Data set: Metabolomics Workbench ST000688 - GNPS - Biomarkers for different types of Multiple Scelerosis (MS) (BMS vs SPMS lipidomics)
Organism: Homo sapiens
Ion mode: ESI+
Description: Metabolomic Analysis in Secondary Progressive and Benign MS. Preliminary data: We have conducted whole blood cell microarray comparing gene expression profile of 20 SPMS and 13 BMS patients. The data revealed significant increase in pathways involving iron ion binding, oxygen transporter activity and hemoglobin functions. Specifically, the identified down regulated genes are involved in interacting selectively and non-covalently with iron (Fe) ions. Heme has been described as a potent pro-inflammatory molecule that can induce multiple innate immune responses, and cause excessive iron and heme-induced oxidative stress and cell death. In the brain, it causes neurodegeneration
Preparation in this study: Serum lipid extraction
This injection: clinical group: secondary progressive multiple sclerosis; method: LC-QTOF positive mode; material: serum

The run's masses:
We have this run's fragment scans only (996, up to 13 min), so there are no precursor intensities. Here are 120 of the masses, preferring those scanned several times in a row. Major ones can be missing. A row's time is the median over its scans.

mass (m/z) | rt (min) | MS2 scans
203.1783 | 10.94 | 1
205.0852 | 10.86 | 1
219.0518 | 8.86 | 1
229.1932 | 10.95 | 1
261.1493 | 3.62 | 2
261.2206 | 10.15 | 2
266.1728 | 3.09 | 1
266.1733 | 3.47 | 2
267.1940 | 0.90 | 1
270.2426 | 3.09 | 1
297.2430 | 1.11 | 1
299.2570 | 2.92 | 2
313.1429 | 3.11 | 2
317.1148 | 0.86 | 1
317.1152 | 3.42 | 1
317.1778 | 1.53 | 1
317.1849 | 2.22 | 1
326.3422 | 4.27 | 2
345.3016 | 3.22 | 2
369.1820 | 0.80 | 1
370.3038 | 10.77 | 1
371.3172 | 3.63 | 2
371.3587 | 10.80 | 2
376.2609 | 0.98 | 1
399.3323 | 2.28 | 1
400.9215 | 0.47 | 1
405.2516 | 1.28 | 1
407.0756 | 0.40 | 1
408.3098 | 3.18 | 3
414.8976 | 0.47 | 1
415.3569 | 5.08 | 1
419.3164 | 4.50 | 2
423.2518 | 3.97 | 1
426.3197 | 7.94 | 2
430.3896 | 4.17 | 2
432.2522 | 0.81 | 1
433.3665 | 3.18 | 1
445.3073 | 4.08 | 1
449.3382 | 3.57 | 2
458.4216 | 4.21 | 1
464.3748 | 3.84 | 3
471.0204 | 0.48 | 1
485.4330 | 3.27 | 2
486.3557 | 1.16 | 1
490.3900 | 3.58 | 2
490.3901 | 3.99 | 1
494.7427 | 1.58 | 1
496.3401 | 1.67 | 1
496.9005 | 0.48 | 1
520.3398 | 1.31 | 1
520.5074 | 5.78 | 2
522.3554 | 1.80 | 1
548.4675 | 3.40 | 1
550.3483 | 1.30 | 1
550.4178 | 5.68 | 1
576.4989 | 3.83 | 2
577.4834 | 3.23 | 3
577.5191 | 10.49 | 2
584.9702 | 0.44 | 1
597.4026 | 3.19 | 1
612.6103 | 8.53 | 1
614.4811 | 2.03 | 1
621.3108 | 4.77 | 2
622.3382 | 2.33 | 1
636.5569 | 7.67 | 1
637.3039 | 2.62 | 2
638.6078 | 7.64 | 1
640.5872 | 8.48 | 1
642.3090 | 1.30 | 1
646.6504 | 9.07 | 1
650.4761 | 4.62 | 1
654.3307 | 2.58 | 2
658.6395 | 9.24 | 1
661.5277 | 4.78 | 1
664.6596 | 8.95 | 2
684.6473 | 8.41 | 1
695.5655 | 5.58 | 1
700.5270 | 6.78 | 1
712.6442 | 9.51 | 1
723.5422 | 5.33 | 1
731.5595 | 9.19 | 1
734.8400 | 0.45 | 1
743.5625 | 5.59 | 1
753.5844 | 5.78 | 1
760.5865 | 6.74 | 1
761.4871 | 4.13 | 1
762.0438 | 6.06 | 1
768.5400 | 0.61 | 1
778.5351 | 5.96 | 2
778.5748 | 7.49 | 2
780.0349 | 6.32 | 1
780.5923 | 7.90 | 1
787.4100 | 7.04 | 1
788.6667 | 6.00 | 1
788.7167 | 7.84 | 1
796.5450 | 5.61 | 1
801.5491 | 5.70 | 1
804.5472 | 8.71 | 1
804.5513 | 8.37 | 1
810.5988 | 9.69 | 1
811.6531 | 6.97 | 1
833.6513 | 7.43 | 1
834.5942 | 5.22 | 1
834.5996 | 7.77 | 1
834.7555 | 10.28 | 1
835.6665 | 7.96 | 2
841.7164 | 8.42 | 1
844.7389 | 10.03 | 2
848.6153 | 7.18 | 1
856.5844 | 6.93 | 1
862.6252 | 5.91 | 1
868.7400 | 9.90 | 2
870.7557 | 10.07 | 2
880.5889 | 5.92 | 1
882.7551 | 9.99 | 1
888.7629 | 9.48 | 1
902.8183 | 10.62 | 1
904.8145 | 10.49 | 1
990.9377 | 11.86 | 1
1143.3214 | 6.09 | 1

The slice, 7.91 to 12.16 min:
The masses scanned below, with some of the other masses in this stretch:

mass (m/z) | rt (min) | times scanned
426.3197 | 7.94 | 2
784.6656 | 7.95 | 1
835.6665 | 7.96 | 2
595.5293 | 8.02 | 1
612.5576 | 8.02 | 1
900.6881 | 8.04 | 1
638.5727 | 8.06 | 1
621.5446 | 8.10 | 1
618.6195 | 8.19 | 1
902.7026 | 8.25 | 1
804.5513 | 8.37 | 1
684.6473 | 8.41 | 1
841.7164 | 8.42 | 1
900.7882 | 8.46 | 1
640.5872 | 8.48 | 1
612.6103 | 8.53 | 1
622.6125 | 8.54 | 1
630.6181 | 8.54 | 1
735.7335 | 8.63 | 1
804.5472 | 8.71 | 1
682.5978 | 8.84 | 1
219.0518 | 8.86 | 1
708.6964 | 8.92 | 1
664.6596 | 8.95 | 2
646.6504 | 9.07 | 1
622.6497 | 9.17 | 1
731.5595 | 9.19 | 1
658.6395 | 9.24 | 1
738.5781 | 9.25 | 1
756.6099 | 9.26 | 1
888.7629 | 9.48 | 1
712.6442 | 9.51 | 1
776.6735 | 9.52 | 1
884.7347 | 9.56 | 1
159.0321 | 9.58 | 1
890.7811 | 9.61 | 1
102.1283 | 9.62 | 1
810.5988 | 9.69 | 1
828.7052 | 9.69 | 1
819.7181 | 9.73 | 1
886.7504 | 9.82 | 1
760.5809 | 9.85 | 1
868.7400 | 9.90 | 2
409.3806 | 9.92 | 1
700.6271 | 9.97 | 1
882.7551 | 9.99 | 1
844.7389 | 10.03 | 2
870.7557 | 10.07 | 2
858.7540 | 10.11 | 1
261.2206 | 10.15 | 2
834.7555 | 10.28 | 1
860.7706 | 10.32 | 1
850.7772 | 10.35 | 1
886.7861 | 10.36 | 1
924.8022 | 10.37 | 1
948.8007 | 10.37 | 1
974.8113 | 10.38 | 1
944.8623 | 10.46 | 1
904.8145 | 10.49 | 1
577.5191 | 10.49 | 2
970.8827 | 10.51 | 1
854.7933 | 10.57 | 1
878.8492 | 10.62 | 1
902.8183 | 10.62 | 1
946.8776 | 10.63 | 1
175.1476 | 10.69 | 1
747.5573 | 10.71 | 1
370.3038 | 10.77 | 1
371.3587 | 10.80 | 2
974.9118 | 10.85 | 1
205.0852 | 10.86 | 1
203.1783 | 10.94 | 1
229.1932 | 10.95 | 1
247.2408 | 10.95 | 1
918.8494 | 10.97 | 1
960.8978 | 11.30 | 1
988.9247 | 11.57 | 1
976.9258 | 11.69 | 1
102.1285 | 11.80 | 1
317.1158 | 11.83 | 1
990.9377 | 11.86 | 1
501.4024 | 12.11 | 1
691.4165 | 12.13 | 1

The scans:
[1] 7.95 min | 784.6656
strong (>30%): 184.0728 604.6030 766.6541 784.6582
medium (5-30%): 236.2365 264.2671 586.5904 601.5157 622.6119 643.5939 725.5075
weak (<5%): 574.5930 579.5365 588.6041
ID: Losses from the precursor: H2O to 766.6541, C6H12O6 to 604.6030.

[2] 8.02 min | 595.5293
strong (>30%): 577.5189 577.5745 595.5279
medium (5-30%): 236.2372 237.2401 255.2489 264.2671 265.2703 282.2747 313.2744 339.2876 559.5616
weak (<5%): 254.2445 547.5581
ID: Tentative composition C37H71O5+. Some main peaks are unassigned, so the spectrum may be mixed.

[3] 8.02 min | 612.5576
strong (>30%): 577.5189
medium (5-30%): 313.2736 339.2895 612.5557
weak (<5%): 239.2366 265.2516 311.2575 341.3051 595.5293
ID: Level 3: DG 16:0_18:1 | C37H70O5 | [M+NH4]+. Double-bond positions are not determined.
Fragment ions:
- 612.5557 C37H74NO5+ precursor
- 595.5293 C37H71O5+
- 577.5189 C37H69O4+
- 339.2895 C21H39O3+
- 313.2736 C19H37O3+

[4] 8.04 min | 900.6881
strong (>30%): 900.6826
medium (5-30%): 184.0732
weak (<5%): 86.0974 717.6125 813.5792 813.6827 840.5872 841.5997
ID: Ion C54H95NO7P+, likely [M+H]+ of C54H94NO7P; structure open.
Fragment ions:
- 900.6826 C54H95NO7P+ precursor
- 813.5792 C49H82O7P+
- 184.0732 C5H15NO4P+

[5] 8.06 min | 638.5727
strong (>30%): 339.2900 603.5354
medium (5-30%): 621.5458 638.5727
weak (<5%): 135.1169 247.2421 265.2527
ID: Level 3: DG 18:1_18:1 | C39H72O5 | [M+NH4]+.
Fragment ions:
- 638.5727 C39H76NO5+ precursor
- 621.5458 C39H73O5+
- 603.5354 C39H71O4+
- 339.2900 C21H39O3+

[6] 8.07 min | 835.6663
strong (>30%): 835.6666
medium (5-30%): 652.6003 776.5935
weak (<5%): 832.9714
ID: Probably SM 42:2;O2, C47H93N2O6P, as [M+Na]+.
Fragment ions:
- 835.6666 C47H93N2NaO6P+ precursor
- 776.5935 C44H84NNaO6P+

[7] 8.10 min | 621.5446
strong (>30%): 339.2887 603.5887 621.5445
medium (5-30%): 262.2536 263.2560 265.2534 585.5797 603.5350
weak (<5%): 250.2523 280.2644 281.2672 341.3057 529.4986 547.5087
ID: Comes out with scan 5, and together they fit one molecule, C39H72O5, as [M+NH4]+ there and [M+H]+ here. So this ion is probably C39H73O5+.

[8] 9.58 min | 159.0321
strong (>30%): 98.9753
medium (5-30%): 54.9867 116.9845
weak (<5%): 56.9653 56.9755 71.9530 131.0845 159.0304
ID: Likely inorganic or metal-containing ion.

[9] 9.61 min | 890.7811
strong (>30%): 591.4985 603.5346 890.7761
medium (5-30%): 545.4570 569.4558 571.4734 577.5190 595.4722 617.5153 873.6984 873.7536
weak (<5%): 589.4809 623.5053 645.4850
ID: Tentative composition C55H104NO7+.
Fragment ions:
- 890.7761 C55H104NO7+ precursor
- 873.7536 C55H101O7+
- 617.5153 C39H69O5+
- 603.5346 C39H71O4+
- 591.4985 C37H67O5+
- 577.5190 C37H69O4+
- 545.4570 C35H61O4+

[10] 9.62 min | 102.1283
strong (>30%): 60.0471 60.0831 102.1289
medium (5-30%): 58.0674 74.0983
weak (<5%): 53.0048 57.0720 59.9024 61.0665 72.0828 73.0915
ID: Tentative composition C6H16N+. Some main peaks are unassigned, so the spectrum may be mixed.

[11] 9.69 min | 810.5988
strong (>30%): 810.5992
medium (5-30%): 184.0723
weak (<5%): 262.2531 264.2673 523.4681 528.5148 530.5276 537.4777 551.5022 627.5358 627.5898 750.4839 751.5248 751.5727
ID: A weak lead: PC 38:4, C46H84NO8P, [M+H]+.
Fragment ions:
- 810.5992 C46H85NO8P+ precursor
- 751.5248 C43H76O8P+
- 627.5898 C39H79O5+
- 627.5358 C41H71O4+
- 551.5022 C35H67O4+
- 530.5276 C36H68NO+
- 528.5148 C36H66NO+
- 264.2673 C18H34N+
- 262.2531 C18H32N+
- 184.0723 C5H15NO4P+

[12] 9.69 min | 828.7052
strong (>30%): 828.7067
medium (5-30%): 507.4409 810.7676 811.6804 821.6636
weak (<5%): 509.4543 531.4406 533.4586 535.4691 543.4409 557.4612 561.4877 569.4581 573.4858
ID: Tentative composition C52H94NO6+.
Fragment ions:
- 828.7067 C52H94NO6+ precursor
- 811.6804 C52H91O6+
- 573.4858 C37H65O4+
- 569.4581 C37H61O4+
- 561.4877 C36H65O4+
- 543.4409 C35H59O4+
- 535.4691 C34H63O4+
- 533.4586 C34H61O4+
- 531.4406 C34H59O4+
- 509.4543 C32H61O4+
- 507.4409 C32H59O4+

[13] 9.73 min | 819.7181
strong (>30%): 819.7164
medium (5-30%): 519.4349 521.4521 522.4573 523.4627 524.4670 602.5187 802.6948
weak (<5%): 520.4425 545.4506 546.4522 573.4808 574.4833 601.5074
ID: Composition C50H95N2O6+; not identified further. This ion alone may not settle the call.
Fragment ions:
- 819.7164 C50H95N2O6+ precursor
- 802.6948 C50H92NO6+
- 601.5074 C38H67NO4+•
- 574.4833 C36H64NO4+
- 573.4808 C32H65N2O6+
- 546.4522 C34H60NO4+
- 545.4506 C30H61N2O6+
- 524.4670 C32H62NO4+
- 521.4521 C28H61N2O6+
- 519.4349 C28H59N2O6+

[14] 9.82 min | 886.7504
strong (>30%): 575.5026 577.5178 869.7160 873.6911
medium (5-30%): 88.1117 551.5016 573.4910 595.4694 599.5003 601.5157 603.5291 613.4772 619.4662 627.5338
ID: Composition C55H100NO7+; not identified further.
Fragment ions:
- 627.5338 C41H71O4+
- 601.5157 C39H69O4+
- 599.5003 C39H67O4+
- 577.5178 C37H69O4+
- 575.5026 C37H67O4+
- 551.5016 C35H67O4+

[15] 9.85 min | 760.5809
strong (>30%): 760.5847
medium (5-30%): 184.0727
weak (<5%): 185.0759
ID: Probably PC 34:1, C42H82NO8P, as [M+H]+.
Fragment ions:
- 760.5847 C42H83NO8P+ precursor
- 184.0727 C5H15NO4P+

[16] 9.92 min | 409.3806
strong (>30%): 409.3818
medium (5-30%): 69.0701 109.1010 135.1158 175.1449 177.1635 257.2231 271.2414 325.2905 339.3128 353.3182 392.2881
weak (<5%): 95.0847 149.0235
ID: Losses from the precursor: C4H8 to 353.3182. Fragments with one fitting formula: 135.1158 C10H15+, 109.1010 C8H13+, 95.0847 C7H11+, 69.0701 C5H9+.

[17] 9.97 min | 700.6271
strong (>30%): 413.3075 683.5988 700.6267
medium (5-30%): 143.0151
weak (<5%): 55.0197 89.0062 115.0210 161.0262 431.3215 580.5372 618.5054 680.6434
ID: [M+NH4]+ of C42H82O4S; a weak lead is octadecyl 3-(3-octadecoxy-3-oxopropyl)sulfanylpropanoate, CCCCCCCCCCCCCCCCCCOC(=O)CCSCCC(=O)OCCCCCCCCCCCCCCCCCC or something close to it.
Fragment ions:
- 700.6267 C42H86NO4S+ precursor
- 683.5988 C42H83O4S+
- 143.0151 C6H7O2S+

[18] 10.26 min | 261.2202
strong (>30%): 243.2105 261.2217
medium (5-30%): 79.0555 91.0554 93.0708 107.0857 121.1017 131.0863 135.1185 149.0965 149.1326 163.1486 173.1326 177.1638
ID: A weak lead: FA 18:3, C18H30O2, [M+H-H2O]+.
Fragment ions:
- 261.2217 C18H29O+ precursor
- 243.2105 C18H27+
- 177.1638 C13H21+
- 173.1326 C13H17+
- 163.1486 C12H19+
- 149.1326 C11H17+
- 149.0965 C10H13O+
- 131.0863 C10H11+
- 121.1017 C9H13+
- 107.0857 C8H11+

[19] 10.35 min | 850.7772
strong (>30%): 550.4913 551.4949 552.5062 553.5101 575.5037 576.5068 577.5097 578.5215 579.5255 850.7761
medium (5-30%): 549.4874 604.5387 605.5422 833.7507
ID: Composition C53H102NO6+; not identified further. What was isolated is the M+2 isotope of that ion.

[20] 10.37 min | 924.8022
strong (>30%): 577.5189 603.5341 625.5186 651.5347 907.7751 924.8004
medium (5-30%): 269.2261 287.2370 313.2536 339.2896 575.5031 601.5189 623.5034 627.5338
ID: [M+NH4]+ of TG 56:6, C59H102O6 (rule-based lipid annotation).
Fragment ions:
- 924.8004 C59H106NO6+ precursor
- 907.7751 C59H103O6+
- 651.5347 C43H71O4+
- 627.5338 C41H71O4+
- 625.5186 C41H69O4+
- 623.5034 C41H67O4+
- 603.5341 C39H71O4+
- 601.5189 C39H69O4+
- 577.5189 C37H69O4+
- 575.5031 C37H67O4+
- 339.2896 C21H39O3+
- 313.2536 C22H33O+
- 287.2370 C20H31O+
- 269.2261 C20H29+

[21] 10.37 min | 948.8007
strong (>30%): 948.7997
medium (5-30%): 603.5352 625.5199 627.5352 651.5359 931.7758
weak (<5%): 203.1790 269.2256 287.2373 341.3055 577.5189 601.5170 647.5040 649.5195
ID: [M+NH4]+ of TG 58:8, C61H102O6 (rule-based lipid annotation).
Fragment ions:
- 948.7997 C61H106NO6+ precursor
- 931.7758 C61H103O6+
- 651.5359 C43H71O4+
- 649.5195 C43H69O4+
- 647.5040 C43H67O4+
- 627.5352 C41H71O4+
- 625.5199 C41H69O4+
- 603.5352 C39H71O4+
- 601.5170 C39H69O4+
- 577.5189 C37H69O4+
- 341.3055 C21H41O3+
- 287.2373 C20H31O+
- 269.2256 C20H29+
- 203.1790 C15H23+

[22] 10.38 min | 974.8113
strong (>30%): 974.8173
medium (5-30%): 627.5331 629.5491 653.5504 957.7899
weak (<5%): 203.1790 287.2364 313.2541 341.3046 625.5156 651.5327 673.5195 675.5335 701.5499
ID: Tentative composition C63H108NO6+.
Fragment ions:
- 974.8173 C63H108NO6+ precursor
- 957.7899 C63H105O6+
- 701.5499 C47H73O4+
- 675.5335 C45H71O4+
- 673.5195 C45H69O4+
- 653.5504 C43H73O4+
- 651.5327 C43H71O4+
- 629.5491 C41H73O4+
- 627.5331 C41H71O4+
- 625.5156 C41H69O4+
- 341.3046 C21H41O3+
- 313.2541 C22H33O+
- 287.2364 C20H31O+
- 203.1790 C15H23+

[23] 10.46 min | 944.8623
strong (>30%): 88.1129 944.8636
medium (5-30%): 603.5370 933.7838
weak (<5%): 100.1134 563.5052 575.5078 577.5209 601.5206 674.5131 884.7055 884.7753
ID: Tentative composition C60H114NO6+.
Fragment ions:
- 944.8636 C60H114NO6+ precursor
- 603.5370 C39H71O4+
- 601.5206 C39H69O4+
- 577.5209 C37H69O4+

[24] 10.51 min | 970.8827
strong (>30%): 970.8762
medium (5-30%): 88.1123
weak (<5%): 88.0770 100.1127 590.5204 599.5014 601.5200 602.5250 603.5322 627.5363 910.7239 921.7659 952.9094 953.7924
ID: Tentative composition C62H116NO6+.
Fragment ions:
- 970.8762 C62H116NO6+ precursor
- 627.5363 C41H71O4+
- 603.5322 C39H71O4+
- 601.5200 C39H69O4+

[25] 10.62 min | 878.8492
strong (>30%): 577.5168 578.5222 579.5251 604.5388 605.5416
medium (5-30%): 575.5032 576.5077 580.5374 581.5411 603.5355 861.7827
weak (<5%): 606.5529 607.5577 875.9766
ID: Tentative composition C56H112NO5+. A better scan would help confirm this.

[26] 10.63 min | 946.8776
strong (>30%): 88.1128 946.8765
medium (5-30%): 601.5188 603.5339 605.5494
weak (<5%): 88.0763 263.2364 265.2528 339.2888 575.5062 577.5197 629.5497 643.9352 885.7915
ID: Tentative composition C60H116NO6+.
Fragment ions:
- 946.8765 C60H116NO6+ precursor
- 605.5494 C39H73O4+
- 603.5339 C39H71O4+
- 577.5197 C37H69O4+
- 575.5062 C37H67O4+
- 265.2528 C18H33O+

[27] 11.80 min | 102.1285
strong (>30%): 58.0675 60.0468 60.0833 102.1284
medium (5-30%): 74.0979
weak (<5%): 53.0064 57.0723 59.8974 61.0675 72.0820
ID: Tentative composition C6H16N+. Some main peaks are unassigned, so the spectrum may be mixed.

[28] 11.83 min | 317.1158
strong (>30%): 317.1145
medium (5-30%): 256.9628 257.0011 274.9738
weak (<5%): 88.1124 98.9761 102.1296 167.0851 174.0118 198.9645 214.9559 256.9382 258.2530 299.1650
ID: Fragments with one fitting formula: 88.1124 C5H14N+.

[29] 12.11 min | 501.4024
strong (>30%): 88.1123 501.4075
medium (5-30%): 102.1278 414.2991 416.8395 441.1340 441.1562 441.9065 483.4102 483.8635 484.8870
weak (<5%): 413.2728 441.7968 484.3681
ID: Fragments with one fitting formula: 102.1278 C6H16N+, 88.1123 C5H14N+.

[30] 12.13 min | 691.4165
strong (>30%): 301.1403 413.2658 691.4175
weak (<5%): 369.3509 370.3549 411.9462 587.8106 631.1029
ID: Tentative composition C40H60NaO8+.
Fragment ions:
- 691.4175 C40H60NaO8+ precursor
- 301.1403 C16H22NaO4+

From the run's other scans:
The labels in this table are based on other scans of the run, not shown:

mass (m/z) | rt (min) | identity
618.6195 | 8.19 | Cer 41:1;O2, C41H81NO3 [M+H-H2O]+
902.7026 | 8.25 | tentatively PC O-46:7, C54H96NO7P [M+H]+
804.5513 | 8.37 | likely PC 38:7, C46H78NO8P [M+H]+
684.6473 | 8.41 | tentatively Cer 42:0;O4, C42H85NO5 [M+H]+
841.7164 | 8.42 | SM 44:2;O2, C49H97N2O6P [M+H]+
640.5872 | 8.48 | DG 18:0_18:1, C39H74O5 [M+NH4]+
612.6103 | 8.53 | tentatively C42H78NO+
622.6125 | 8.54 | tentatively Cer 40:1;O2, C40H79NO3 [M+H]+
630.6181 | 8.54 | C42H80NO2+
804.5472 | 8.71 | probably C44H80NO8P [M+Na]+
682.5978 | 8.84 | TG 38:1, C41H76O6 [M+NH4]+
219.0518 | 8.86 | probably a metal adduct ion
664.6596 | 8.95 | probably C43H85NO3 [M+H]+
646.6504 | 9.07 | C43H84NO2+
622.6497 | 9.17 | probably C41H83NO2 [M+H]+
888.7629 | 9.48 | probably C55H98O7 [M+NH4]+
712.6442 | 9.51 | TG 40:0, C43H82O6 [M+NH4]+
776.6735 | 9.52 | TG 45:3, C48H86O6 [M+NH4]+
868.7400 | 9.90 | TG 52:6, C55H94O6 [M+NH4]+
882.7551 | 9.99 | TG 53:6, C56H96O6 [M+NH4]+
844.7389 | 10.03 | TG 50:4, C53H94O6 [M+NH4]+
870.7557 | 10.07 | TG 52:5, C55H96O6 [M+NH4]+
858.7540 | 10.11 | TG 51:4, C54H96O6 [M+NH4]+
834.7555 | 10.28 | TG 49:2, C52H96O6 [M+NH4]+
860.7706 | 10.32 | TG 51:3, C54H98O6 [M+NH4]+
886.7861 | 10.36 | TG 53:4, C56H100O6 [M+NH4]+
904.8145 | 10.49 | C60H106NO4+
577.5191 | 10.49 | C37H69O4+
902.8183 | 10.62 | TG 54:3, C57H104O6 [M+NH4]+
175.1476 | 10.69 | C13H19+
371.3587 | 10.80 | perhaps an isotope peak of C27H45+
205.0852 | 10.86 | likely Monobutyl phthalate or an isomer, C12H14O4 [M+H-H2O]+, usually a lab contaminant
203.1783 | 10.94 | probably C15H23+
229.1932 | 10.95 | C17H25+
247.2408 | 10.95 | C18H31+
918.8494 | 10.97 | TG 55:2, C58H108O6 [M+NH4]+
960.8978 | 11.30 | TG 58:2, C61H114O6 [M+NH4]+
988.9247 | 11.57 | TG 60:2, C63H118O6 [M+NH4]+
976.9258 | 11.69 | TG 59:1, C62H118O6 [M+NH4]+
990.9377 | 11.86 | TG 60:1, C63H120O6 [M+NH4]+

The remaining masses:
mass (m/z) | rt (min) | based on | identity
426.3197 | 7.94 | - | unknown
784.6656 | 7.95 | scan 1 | unknown
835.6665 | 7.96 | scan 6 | likely SM 42:2;O2, C47H93N2O6P [M+Na]+
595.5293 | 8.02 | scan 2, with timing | probably [M+H]+ of the molecule that gives 612.5576 (DG 16:0_18:1)
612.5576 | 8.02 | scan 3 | DG 16:0_18:1, C37H70O5 [M+NH4]+
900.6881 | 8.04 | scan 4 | probably C54H94NO7P [M+H]+
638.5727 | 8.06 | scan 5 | DG 18:1_18:1, C39H72O5 [M+NH4]+
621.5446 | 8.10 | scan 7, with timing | probably [M+H]+ of the molecule that gives 638.5727 (DG 18:1_18:1)
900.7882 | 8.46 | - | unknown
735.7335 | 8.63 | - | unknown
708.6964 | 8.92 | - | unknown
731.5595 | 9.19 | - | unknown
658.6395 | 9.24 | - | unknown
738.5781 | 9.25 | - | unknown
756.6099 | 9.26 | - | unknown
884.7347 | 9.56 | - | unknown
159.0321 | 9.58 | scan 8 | probably an inorganic or metal-containing ion
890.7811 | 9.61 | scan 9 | tentatively C55H104NO7+
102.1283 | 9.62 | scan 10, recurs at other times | tentatively C6H16N+ (the spectrum may be mixed) (perhaps background, or a peak's tail)
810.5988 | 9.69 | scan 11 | tentatively PC 38:4, C46H84NO8P [M+H]+
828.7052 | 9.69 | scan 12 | tentatively C52H94NO6+
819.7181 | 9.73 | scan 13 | probably C50H95N2O6+
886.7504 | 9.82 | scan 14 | C55H100NO7+
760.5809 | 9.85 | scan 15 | likely PC 34:1, C42H82NO8P [M+H]+
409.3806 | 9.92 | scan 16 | unknown
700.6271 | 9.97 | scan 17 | tentatively octadecyl 3-(3-octadecoxy-3-oxopropyl)sulfanylpropanoate or an isomer, C42H82O4S [M+NH4]+, usually a lab contaminant
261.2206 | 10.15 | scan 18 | tentatively FA 18:3, C18H30O2 [M+H-H2O]+
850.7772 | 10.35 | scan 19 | perhaps an isotope peak of C53H102NO6+
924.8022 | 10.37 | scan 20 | TG 56:6, C59H102O6 [M+NH4]+
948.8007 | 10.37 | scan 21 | TG 58:8, C61H102O6 [M+NH4]+
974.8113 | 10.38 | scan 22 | tentatively C63H108NO6+
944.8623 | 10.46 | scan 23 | tentatively C60H114NO6+
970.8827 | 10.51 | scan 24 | tentatively C62H116NO6+
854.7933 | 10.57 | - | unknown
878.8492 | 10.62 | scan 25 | tentatively C56H112NO5+
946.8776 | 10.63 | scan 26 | tentatively C60H116NO6+
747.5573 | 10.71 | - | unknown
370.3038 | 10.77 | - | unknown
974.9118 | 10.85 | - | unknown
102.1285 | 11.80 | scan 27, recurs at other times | tentatively C6H16N+ (the spectrum may be mixed) (perhaps background, or a peak's tail)
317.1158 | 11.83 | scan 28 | unknown
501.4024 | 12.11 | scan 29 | unknown
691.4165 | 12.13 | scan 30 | tentatively C40H60NaO8+

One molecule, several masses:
- At 8.02 min, 2 masses probably come from one molecule, DG 16:0_18:1 (C37H70O5): 612.5576 [M+NH4]+ and 595.5293 [M+H]+.
- At 8.06 min, 2 masses probably come from one molecule, DG 18:1_18:1 (C39H72O5): 638.5727 [M+NH4]+ and 621.5446 [M+H]+.